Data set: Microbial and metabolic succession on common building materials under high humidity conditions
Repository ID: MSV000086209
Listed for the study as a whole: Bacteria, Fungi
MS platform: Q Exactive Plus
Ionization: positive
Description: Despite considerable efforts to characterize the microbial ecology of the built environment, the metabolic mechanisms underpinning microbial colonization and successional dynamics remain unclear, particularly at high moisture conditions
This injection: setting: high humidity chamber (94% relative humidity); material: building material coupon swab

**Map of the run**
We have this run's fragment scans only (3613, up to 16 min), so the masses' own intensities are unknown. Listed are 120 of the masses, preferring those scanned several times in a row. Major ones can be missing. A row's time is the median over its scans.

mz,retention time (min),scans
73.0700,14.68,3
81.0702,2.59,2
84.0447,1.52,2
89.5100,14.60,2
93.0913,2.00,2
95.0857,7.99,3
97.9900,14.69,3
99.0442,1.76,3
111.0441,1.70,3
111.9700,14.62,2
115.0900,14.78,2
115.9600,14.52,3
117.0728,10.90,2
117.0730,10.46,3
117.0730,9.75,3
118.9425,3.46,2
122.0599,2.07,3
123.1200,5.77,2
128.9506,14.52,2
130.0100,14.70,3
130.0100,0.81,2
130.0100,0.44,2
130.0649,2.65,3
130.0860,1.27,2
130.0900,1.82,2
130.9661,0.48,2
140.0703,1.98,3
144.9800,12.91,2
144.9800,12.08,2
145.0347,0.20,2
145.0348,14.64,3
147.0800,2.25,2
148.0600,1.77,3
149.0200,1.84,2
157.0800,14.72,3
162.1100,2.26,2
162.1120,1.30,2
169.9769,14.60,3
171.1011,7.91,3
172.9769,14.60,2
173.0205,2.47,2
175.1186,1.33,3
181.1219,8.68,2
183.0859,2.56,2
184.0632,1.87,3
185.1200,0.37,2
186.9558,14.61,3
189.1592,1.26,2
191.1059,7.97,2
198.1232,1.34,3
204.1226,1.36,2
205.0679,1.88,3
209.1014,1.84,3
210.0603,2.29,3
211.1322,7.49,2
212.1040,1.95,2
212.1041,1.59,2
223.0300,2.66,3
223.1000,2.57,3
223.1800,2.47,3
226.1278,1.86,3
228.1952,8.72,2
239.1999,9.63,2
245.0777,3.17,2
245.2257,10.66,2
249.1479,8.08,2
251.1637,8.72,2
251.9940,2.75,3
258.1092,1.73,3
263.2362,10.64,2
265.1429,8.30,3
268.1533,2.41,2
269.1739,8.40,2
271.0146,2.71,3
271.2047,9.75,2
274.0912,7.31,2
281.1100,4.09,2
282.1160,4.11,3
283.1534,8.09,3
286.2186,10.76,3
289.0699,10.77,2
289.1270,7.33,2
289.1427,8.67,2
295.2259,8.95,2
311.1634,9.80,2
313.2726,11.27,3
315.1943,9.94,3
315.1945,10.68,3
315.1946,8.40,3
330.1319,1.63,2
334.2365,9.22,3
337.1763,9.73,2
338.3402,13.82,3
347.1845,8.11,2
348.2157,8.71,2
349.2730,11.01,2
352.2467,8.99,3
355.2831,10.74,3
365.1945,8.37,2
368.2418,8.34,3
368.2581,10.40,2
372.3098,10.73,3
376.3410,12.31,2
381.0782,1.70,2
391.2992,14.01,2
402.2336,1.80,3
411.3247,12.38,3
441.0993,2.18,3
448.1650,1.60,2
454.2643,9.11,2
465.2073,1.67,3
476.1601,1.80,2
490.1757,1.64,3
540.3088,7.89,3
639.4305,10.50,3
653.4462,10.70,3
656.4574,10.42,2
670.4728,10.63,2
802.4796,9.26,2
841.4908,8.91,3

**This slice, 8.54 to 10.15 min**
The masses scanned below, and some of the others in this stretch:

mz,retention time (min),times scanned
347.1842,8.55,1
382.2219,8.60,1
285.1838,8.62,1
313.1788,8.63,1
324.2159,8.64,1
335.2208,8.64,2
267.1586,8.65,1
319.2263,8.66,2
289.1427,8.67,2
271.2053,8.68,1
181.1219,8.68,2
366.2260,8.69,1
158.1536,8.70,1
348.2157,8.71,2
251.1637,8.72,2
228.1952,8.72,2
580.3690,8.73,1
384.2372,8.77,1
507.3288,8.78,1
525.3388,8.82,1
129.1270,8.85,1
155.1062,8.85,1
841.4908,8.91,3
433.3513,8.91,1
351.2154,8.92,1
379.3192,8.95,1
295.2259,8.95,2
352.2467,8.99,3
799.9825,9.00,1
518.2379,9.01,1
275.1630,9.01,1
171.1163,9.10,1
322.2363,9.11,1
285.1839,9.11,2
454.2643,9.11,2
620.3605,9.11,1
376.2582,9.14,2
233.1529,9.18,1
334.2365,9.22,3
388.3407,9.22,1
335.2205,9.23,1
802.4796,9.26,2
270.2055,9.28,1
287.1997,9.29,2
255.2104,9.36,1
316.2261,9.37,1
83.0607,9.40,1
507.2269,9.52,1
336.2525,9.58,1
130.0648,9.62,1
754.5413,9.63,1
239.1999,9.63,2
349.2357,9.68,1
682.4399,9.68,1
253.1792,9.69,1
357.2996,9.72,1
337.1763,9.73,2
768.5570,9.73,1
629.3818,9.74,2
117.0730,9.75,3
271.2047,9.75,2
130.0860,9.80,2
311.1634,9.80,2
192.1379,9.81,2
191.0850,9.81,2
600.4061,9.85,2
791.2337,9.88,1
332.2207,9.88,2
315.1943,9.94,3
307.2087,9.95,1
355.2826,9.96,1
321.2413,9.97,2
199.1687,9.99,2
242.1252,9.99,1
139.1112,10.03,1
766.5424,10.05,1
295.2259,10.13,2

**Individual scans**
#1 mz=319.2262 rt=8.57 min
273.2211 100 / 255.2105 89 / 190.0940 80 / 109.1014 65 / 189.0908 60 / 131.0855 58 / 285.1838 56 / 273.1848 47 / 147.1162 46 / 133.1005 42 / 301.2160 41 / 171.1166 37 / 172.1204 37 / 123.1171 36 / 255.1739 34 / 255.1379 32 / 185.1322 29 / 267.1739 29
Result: Ion C20H31O3+, likely [M+H]+ of C20H30O3; structure open.
Peaks: 109.1014 = C8H13+; 123.1171 = C9H15+; 131.0855 = C10H11+; 133.1005 = C10H13+; 147.1162 = C11H15+; 171.1166 = C13H15+; 185.1322 = C14H17+; 189.0908 = C12H13O2+; 255.1739 = C18H23O+; 255.2105 = C19H27+ loss of CH2O2 + H2O; 267.1739 = C19H23O+; 273.1848 = C18H25O2+ loss of C2H6O; 273.2211 = C19H29O+ loss of CH2O2; 285.1838 = C19H25O2+; 301.2160 = C20H29O2+ loss of H2O

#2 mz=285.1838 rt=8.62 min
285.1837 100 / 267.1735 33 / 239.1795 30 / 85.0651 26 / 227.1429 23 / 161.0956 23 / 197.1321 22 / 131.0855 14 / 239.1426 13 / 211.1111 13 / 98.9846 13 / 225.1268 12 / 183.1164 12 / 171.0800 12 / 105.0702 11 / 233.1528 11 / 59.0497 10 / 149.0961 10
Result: Ion formula C19H25O2+; adduct and structure open.
Peaks: 59.0497 = C3H7O+; 85.0651 = C5H9O+; 105.0702 = C8H9+; 131.0855 = C10H11+; 149.0961 = C10H13O+; 161.0956 = C11H13O+; 171.0800 = C12H11O+; 183.1164 = C14H15+; 197.1321 = C15H17+ loss of C4H8O2; 211.1111 = C15H15O+ loss of C4H10O; 225.1268 = C16H17O+ loss of C3H8O; 227.1429 = C16H19O+ loss of C3H6O; 233.1528 = C15H21O2+ loss of C4H4; 239.1426 = C17H19O+ loss of C2H6O; 239.1795 = C18H23+ loss of CH2O2; 267.1735 = C19H23O+ loss of H2O; 285.1837 = precursor

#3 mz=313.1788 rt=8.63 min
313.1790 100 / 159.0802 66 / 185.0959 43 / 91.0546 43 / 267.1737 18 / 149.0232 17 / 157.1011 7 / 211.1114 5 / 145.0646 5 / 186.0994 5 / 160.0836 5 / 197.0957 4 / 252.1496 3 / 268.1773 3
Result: Ion formula C20H25O3+; adduct and structure open.
Peaks: 91.0546 = C7H7+; 145.0646 = C10H9O+; 149.0232 = C8H5O3+; 157.1011 = C12H13+; 159.0802 = C11H11O+; 185.0959 = C13H13O+; 197.0957 = C14H13O+; 211.1114 = C15H15O+; 267.1737 = C19H23O+ loss of CH2O2; 313.1790 = precursor

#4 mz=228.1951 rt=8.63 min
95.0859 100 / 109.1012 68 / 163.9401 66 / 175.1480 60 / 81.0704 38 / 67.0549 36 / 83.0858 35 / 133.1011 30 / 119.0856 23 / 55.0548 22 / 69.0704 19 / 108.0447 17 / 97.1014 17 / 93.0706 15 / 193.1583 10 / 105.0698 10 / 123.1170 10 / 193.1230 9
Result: Ion formula C13H26NO2+; adduct and structure open. Likely class: Fatty Acyls.
Peaks: 55.0548 = C4H7+; 67.0549 = C5H7+; 69.0704 = C5H9+; 81.0704 = C6H9+; 83.0858 = C6H11+; 93.0706 = C7H9+; 95.0859 = C7H11+; 97.1014 = C7H13+; 105.0698 = C8H9+; 109.1012 = C8H13+; 119.0856 = C9H11+; 123.1170 = C9H15+; 133.1011 = C10H13+; 175.1480 = C13H19+ loss of 2 H2O + NH3; 193.1583 = C13H21O+ loss of H2O + NH3

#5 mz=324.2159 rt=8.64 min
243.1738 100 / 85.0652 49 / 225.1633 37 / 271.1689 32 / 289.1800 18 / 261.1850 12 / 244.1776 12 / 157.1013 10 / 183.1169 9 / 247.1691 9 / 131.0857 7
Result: Ion formula C18H30NO4+; adduct and structure open.
Peaks: 85.0652 = C5H9O+; 131.0857 = C10H11+; 157.1013 = C12H13+; 225.1633 = C17H21+; 243.1738 = C17H23O+; 247.1691 = C16H23O2+ loss of C2H7NO2; 261.1850 = C17H25O2+ loss of CH5NO2; 271.1689 = C18H23O2+ loss of 2 H2O + NH3; 289.1800 = C18H25O3+ loss of H2O + NH3

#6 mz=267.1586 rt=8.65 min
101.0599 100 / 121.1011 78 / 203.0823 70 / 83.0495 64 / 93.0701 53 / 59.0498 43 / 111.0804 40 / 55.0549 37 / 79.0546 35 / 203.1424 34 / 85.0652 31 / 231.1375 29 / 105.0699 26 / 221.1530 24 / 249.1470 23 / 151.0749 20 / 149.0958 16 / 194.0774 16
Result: Ion formula C15H23O4+; adduct and structure open.
Peaks: 55.0549 = C4H7+; 59.0498 = C3H7O+; 79.0546 = C6H7+; 83.0495 = C5H7O+; 85.0652 = C5H9O+; 93.0701 = C7H9+; 101.0599 = C5H9O2+; 105.0699 = C8H9+; 111.0804 = C7H11O+; 121.1011 = C9H13+; 149.0958 = C10H13O+; 151.0749 = C9H11O2+; 203.1424 = C14H19O+ loss of CH2O2 + H2O; 221.1530 = C14H21O2+ loss of CH2O2; 231.1375 = C15H19O2+ loss of 2 H2O

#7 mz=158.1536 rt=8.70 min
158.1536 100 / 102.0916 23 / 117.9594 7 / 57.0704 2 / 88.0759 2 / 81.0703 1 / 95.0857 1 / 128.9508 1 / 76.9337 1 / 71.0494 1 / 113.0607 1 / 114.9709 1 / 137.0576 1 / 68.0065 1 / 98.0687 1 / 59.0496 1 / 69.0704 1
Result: Ion C9H20NO+, likely [M+H]+ of C9H19NO; structure open.
Peaks: 57.0704 = C4H9+; 59.0496 = C3H7O+ loss of C6H13N; 69.0704 = C5H9+ loss of C4H11NO; 71.0494 = C4H7O+ loss of C5H13N; 81.0703 = C6H9+; 88.0759 = C4H10NO+ loss of C5H10; 95.0857 = C7H11+; 102.0916 = C5H12NO+ loss of C4H8; 158.1536 = precursor

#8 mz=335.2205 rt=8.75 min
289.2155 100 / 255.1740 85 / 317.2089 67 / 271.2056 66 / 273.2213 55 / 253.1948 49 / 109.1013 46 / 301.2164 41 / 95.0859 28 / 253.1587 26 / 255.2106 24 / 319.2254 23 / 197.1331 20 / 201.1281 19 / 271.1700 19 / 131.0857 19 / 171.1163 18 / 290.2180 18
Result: Ion formula C20H31O4+; adduct and structure open.
Peaks: 95.0859 = C7H11+; 109.1013 = C8H13+; 131.0857 = C10H11+; 171.1163 = C13H15+; 201.1281 = C14H17O+; 253.1587 = C18H21O+; 253.1948 = C19H25+; 255.1740 = C18H23O+; 255.2106 = C19H27+ loss of CH4O4; 271.1700 = C18H23O2+; 271.2056 = C19H27O+ loss of CH2O2 + H2O; 273.2213 = C19H29O+ loss of CH2O3; 289.2155 = C19H29O2+ loss of CH2O2

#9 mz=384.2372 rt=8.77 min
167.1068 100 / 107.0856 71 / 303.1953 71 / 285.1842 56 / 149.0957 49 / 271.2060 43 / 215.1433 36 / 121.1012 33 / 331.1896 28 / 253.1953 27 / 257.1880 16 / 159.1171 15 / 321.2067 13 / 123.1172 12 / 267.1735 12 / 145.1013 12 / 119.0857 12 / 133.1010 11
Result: Ion C20H34NO6+, likely [M+NH4]+ of C20H30O6; structure open. Likely class: Prenol lipids.
Peaks: 107.0856 = C8H11+; 119.0857 = C9H11+; 121.1012 = C9H13+; 123.1172 = C9H15+; 133.1010 = C10H13+; 145.1013 = C11H13+; 149.0957 = C10H13O+; 159.1171 = C12H15+; 167.1068 = C10H15O2+; 253.1953 = C19H25+; 267.1735 = C19H23O+; 271.2060 = C19H27O+; 285.1842 = C19H25O2+; 303.1953 = C19H27O3+; 321.2067 = C19H29O4+ loss of CH5NO2; 331.1896 = C20H27O4+ loss of 2 H2O + NH3

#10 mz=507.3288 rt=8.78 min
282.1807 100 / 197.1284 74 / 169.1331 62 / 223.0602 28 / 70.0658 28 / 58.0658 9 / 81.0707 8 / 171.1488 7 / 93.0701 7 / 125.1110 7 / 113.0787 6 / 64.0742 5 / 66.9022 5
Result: Low-mass fragments fit 93.0701 C7H9+, 81.0707 C6H9+, 70.0658 C4H8N+, 58.0658 C3H8N+. Often a marker: 70.0658 (proline immonium); isomers are possible. No confident formula. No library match.

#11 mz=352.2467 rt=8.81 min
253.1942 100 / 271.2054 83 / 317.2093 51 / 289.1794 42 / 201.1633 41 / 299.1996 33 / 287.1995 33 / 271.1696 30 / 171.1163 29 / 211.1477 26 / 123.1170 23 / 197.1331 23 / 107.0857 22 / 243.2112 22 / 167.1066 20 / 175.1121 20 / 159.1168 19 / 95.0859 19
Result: Ion C20H34NO4+, likely [M+NH4]+ of C20H30O4; structure open.
Chance of each structure for C20H30O4 [M+NH4]+: 0.06 CC12CCC3(C1)C(=O)CC1C(C)(C(=O)O)CCCC1(C)C3C(O)C2; 0.05 CC12CCOC1C1C(=O)CC3C(C)(C(=O)O)CCCC3(C)C1CC2; 0.89 none of these
Peaks: 95.0859 = C7H11+; 107.0857 = C8H11+; 123.1170 = C9H15+; 159.1168 = C12H15+; 167.1066 = C10H15O2+; 171.1163 = C13H15+; 175.1121 = C12H15O+; 201.1633 = C15H21+; 243.2112 = C18H27+; 253.1942 = C19H25+; 271.1696 = C18H23O2+; 271.2054 = C19H27O+; 287.1995 = C19H27O2+; 289.1794 = C18H25O3+; 299.1996 = C20H27O2+ loss of 2 H2O + NH3

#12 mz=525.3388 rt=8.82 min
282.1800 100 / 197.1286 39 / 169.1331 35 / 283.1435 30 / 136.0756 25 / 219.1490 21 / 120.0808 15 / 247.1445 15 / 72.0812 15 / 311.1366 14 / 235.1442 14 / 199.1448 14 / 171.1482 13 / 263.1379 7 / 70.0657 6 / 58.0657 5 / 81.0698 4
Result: Low-mass fragments fit 120.0808 C8H10N+, 72.0812 C4H10N+, 70.0657 C4H8N+, 58.0657 C3H8N+. Often a marker: 120.0808 (phenylalanine immonium); isomers are possible. No confident formula. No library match.

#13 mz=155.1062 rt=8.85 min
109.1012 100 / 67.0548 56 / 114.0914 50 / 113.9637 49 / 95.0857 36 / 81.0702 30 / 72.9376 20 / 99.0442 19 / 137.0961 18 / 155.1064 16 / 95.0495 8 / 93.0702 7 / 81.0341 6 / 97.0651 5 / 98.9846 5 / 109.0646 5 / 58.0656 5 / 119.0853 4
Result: Ion C9H15O2+, likely [M+H]+ of C9H14O2; structure open.
Chance of each structure for C9H14O2 [M+H]+: 0.14 5-pent-1-enyloxolan-2-one, CCCC=CC1CCC(=O)O1; 0.86 none of these
Peaks: 67.0548 = C5H7+ loss of C4H8O2; 81.0341 = C5H5O+ loss of C4H10O; 81.0702 = C6H9+ loss of C3H6O2; 93.0702 = C7H9+ loss of C2H6O2; 95.0495 = C6H7O+ loss of C3H8O; 95.0857 = C7H11+ loss of C2H4O2; 97.0651 = C6H9O+ loss of C3H6O; 99.0442 = C5H7O2+ loss of C4H8; 109.0646 = C7H9O+ loss of C2H6O; 109.1012 = C8H13+ loss of CH2O2; 119.0853 = C9H11+ loss of 2 H2O; 137.0961 = C9H13O+ loss of H2O; 155.1064 = precursor

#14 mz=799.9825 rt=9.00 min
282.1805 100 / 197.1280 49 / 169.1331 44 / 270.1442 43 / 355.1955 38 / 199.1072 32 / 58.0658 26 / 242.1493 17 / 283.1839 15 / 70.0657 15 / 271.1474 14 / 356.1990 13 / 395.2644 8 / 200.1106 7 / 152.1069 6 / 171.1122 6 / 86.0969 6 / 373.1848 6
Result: Low-mass fragments fit 86.0969 C5H12N+, 70.0657 C4H8N+, 58.0658 C3H8N+. No confident formula. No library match.

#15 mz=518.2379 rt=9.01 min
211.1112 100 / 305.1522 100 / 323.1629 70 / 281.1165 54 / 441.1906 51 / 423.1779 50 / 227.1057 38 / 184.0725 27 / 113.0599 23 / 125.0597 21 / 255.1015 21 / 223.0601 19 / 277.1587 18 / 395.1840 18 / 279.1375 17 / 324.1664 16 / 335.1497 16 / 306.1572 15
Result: Low-mass fragments fit 125.0597 C7H9O2+, 113.0599 C6H9O2+. No confident formula. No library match.

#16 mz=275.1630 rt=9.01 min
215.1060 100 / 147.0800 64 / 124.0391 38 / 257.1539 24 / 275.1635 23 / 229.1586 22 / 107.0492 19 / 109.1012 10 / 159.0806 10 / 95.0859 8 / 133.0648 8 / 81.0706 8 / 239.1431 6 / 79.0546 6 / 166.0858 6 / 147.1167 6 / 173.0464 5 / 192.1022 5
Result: [M+H]+ of C17H22O3, probably Podocarpic acid, CC1(C(=O)O)CCCC2(C)c3cc(O)ccc3CCC12. Likely class: Prenol lipids.
Chance of each structure for C17H22O3 [M+H]+: 0.71 Podocarpic acid, CC1(C(=O)O)CCCC2(C)c3cc(O)ccc3CCC12; 0.08 13-Hydroxy-8,11,13-podocarpatrien-18-oic acid, CC1(C(=O)O)CCCC2(C)c3ccc(O)cc3CCC12; 0.21 none of these
Peaks: 79.0546 = C6H7+; 81.0706 = C6H9+; 95.0859 = C7H11+; 107.0492 = C7H7O+ hydroxybenzyl; 109.1012 = C8H13+; 133.0648 = C9H9O+; 147.0800 = C10H11O+; 147.1167 = C11H15+; 159.0806 = C11H11O+; 215.1060 = C14H15O2+ loss of C3H8O; 229.1586 = C16H21O+ loss of CH2O2; 239.1431 = C17H19O+ loss of 2 H2O; 257.1539 = C17H21O2+ loss of H2O; 275.1635 = precursor

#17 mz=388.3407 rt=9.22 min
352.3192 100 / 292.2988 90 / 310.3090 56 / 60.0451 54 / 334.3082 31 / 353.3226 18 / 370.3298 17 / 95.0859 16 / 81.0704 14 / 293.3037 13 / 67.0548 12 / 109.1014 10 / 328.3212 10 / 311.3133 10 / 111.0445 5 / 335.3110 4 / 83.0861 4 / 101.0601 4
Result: Tentative composition C22H46NO4+.

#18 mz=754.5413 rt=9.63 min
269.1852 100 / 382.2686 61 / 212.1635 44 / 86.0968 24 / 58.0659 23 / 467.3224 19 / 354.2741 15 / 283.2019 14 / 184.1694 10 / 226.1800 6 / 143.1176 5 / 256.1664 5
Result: [M+H]+ of C38H71N7O8; a weak lead is Hypocrin NPDG C, CCCCCCCC(=O)NC(C)(C)C(=O)NCC(=O)NC(CC(C)C)C(=O)NC(C)(C)C(=O)NCC(=O)NC(C(=O)NC(CO)CC(C)C)C(C)CC or something close to it.
Chance of each structure for C38H71N7O8 [M+H]+: 0.34 Hypocrin NPDG C, CCCCCCCC(=O)NC(C)(C)C(=O)NCC(=O)NC(CC(C)C)C(=O)NC(C)(C)C(=O)NCC(=O)NC(C(=O)NC(CO)CC(C)C)C(C)CC; 0.66 none of these
Peaks: 58.0659 = C3H8N+; 86.0968 = C5H12N+; 143.1176 = C7H15N2O+; 184.1694 = C11H22NO+; 226.1800 = C13H24NO2+; 256.1664 = C12H22N3O3+; 269.1852 = C14H25N2O3+; 283.2019 = C15H27N2O3+; 467.3224 = C24H43N4O5+

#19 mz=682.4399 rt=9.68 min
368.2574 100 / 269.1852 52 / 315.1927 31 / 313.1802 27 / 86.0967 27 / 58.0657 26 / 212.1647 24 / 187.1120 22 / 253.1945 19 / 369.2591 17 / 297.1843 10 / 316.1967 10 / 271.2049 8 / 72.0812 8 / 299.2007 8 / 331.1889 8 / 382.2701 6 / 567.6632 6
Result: Low-mass fragments fit 86.0967 C5H12N+, 72.0812 C4H10N+, 58.0657 C3H8N+. Often a marker: 86.0967 (leucine or isoleucine immonium); isomers are possible. No confident formula. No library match.

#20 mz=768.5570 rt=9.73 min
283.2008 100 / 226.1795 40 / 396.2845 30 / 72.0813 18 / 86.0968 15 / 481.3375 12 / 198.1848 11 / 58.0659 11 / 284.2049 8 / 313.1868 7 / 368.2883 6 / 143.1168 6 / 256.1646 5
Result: Tentative composition C39H74N7O8+.
Peaks: 58.0659 = C3H8N+; 72.0813 = C4H10N+; 86.0968 = C5H12N+; 198.1848 = C12H24NO+; 226.1795 = C13H24NO2+; 368.2883 = C15H38N5O5+

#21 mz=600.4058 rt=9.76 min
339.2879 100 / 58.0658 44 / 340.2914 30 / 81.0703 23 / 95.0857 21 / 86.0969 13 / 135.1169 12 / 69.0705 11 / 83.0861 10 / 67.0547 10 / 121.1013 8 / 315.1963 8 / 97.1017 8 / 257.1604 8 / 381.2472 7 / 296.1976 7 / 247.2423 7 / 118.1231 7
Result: Low-mass fragments fit 135.1169 C10H15+, 121.1013 C9H13+, 118.1231 C6H16NO+, 97.1017 C7H13+, 95.0857 C7H11+, 86.0969 C5H12N+, 83.0861 C6H11+, 81.0703 C6H9+, 69.0705 C5H9+, 67.0547 C5H7+, 58.0658 C3H8N+. No confident formula. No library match.

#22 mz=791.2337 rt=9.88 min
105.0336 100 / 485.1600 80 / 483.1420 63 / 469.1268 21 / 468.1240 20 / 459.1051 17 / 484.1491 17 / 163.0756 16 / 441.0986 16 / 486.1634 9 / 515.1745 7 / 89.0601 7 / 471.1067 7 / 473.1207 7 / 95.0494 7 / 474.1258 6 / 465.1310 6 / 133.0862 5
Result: Low-mass fragments fit 133.0862 C6H13O3+, 95.0494 C6H7O+, 89.0601 C4H9O2+. No confident formula. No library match.

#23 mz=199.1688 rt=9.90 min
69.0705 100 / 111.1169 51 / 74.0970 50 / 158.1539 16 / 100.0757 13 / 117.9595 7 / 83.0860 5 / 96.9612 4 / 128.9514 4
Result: Ion C12H23O2+, likely [M+H]+ of C12H22O2; structure open.
Peaks: 69.0705 = C5H9+; 83.0860 = C6H11+; 111.1169 = C8H15+ loss of C4H8O2

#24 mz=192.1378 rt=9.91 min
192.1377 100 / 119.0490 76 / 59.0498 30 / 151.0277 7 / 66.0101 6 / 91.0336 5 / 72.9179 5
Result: Ion formula C12H18NO+; adduct and structure open. Likely class: Benzene and substituted derivatives.
Peaks: 59.0498 = C3H7O+; 119.0490 = C8H7O+ loss of C4H11N; 192.1377 = precursor

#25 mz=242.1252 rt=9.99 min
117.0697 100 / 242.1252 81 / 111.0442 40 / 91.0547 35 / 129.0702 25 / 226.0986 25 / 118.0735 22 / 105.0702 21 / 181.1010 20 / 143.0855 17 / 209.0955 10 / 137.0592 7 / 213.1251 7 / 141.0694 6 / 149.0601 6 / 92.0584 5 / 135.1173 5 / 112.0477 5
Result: Ion formula C16H17O2+; adduct and structure open. What was isolated is the M+1 isotope of that ion.

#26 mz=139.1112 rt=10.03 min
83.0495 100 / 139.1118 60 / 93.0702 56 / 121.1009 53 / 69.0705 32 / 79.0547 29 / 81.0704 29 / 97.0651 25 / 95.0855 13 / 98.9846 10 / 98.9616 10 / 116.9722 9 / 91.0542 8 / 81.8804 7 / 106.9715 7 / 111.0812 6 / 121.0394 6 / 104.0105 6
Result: Ion formula C9H15O+; adduct and structure open.
Chance of each structure for C9H14O [M+H]+: 0.15 2,4-Nonadienal, CCCCC=CC=CC=O; 0.10 Isophorone, CC1=CC(=O)CC(C)(C)C1; 0.04 CC(C)C1C=CC(=O)CC1; 0.71 none of these
Peaks: 69.0705 = C5H9+ loss of C4H6O; 79.0547 = C6H7+ loss of C3H8O; 81.0704 = C6H9+ loss of C3H6O; 83.0495 = C5H7O+ loss of C4H8; 91.0542 = C7H7+; 93.0702 = C7H9+ loss of C2H6O; 95.0855 = C7H11+ loss of C2H4O; 97.0651 = C6H9O+ loss of C3H6; 111.0812 = C7H11O+ loss of C2H4; 121.1009 = C9H13+ loss of H2O; 139.1118 = precursor

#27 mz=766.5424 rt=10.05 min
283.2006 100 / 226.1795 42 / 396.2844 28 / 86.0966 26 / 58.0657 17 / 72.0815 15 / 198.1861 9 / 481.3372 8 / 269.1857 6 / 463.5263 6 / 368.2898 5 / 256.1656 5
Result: Low-mass fragments fit 86.0966 C5H12N+, 72.0815 C4H10N+, 58.0657 C3H8N+. Often a marker: 86.0966 (leucine or isoleucine immonium); isomers are possible. No confident formula. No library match.

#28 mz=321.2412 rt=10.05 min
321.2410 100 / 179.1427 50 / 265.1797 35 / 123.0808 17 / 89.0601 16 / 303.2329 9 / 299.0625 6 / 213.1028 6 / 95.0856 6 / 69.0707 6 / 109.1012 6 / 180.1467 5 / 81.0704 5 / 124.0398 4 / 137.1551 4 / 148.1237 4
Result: Ion formula C20H33O3+; adduct and structure open.
Peaks: 69.0707 = C5H9+; 81.0704 = C6H9+; 95.0856 = C7H11+; 109.1012 = C8H13+; 123.0808 = C8H11O+; 179.1427 = C12H19O+; 265.1797 = C16H25O3+ loss of C4H8; 303.2329 = C20H31O2+ loss of H2O; 321.2410 = precursor

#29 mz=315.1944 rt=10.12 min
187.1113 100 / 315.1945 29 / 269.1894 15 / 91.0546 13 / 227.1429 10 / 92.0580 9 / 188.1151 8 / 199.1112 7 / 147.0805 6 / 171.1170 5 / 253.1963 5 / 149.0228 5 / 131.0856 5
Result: Level 3: C20H26O3 | [M+H]+ | 1,4a-dimethyl-9-oxo-7-propan-2-yl-3,4,10,10a-tetrahydro-2H-phenanthrene-1-carboxylic acid or isomer | CC1(C(=O)O)CCCC2(C)c3ccc(C(C)C)cc3C(=O)CC12. Compound class: Lipids and lipid-like molecules / Prenol lipids.
Peaks: 131.0856 = C10H11+; 147.0805 = C10H11O+; 187.1113 = C13H15O+; 199.1112 = C14H15O+; 227.1429 = C16H19O+ loss of C4H8O2; 269.1894 = C19H25O+ loss of CH2O2; 315.1945 = precursor

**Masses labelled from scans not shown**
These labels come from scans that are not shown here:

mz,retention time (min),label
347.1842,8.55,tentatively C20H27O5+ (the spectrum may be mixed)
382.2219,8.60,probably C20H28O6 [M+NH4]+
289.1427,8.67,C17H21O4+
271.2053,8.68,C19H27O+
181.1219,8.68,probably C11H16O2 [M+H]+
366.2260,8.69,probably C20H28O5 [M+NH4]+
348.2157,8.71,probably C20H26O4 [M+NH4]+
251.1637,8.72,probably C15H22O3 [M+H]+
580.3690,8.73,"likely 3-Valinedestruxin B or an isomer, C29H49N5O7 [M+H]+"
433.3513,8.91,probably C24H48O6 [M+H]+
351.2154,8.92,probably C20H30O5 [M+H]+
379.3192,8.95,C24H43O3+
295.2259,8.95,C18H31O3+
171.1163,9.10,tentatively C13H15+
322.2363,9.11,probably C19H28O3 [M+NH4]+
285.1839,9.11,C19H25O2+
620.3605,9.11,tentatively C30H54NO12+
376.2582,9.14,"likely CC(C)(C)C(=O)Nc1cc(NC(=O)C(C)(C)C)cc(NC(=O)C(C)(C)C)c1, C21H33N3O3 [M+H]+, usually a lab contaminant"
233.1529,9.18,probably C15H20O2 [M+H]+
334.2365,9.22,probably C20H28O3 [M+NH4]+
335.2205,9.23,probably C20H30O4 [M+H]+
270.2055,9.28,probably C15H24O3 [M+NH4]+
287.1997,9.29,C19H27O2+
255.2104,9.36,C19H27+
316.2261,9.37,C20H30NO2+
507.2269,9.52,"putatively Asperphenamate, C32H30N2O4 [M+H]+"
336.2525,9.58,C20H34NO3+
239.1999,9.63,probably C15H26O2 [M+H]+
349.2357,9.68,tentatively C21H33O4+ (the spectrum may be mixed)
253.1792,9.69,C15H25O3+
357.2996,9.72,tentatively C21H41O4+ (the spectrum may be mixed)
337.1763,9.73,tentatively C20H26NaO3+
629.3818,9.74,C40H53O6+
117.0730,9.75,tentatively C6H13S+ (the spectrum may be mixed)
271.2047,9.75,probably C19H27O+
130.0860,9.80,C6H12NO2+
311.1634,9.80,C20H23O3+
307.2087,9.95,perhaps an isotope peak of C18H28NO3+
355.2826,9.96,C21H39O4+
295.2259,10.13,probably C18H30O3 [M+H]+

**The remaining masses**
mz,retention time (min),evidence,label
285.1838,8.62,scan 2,C19H25O2+
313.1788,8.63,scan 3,C20H25O3+
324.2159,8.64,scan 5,C18H30NO4+
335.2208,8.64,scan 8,C20H31O4+
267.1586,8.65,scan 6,C15H23O4+
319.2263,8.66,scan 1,probably C20H30O3 [M+H]+
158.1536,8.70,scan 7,probably C9H19NO [M+H]+
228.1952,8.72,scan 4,C13H26NO2+
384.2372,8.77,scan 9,probably C20H30O6 [M+NH4]+
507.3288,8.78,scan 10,unknown
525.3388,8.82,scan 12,unknown
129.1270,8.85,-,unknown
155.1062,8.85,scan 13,probably C9H14O2 [M+H]+
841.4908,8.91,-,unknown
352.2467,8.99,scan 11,probably C20H30O4 [M+NH4]+
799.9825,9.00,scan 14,unknown
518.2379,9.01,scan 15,unknown
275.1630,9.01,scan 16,"likely Podocarpic acid, C17H22O3 [M+H]+"
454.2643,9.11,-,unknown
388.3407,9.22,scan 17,tentatively C22H46NO4+
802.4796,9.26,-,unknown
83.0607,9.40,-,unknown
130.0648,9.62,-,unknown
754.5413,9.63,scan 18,"tentatively Hypocrin NPDG C or an isomer, C38H71N7O8 [M+H]+"
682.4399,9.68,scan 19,unknown
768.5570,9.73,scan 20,tentatively C39H74N7O8+
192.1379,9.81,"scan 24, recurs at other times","C12H18NO+ (perhaps background, or a peak's tail)"
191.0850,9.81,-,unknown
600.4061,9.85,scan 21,unknown
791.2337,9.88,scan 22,unknown
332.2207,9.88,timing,probably [M+NH4]+ of the molecule that gives 315.1943 (C20H26O3)
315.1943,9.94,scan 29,"tentatively 1,4a-dimethyl-9-oxo-7-propan-2-yl-3,4,10,10a-tetrahydro-2H-phenanthrene-1-carboxylic acid or an isomer, C20H26O3 [M+H]+"
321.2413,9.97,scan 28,C20H33O3+
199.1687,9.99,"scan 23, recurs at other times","probably C12H22O2 [M+H]+ (perhaps background, or a peak's tail)"
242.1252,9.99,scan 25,perhaps an isotope peak of C16H17O2+
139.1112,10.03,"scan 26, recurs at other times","C9H15O+ (perhaps background, or a peak's tail)"
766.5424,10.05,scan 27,unknown

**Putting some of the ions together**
- At 9.94 min, 2 masses probably come from one molecule, tentatively 1,4a-dimethyl-9-oxo-7-propan-2-yl-3,4,10,10a-tetrahydro-2H-phenanthrene-1-carboxylic acid or an isomer (C20H26O3): 315.1943 [M+H]+ and 332.2207 [M+NH4]+.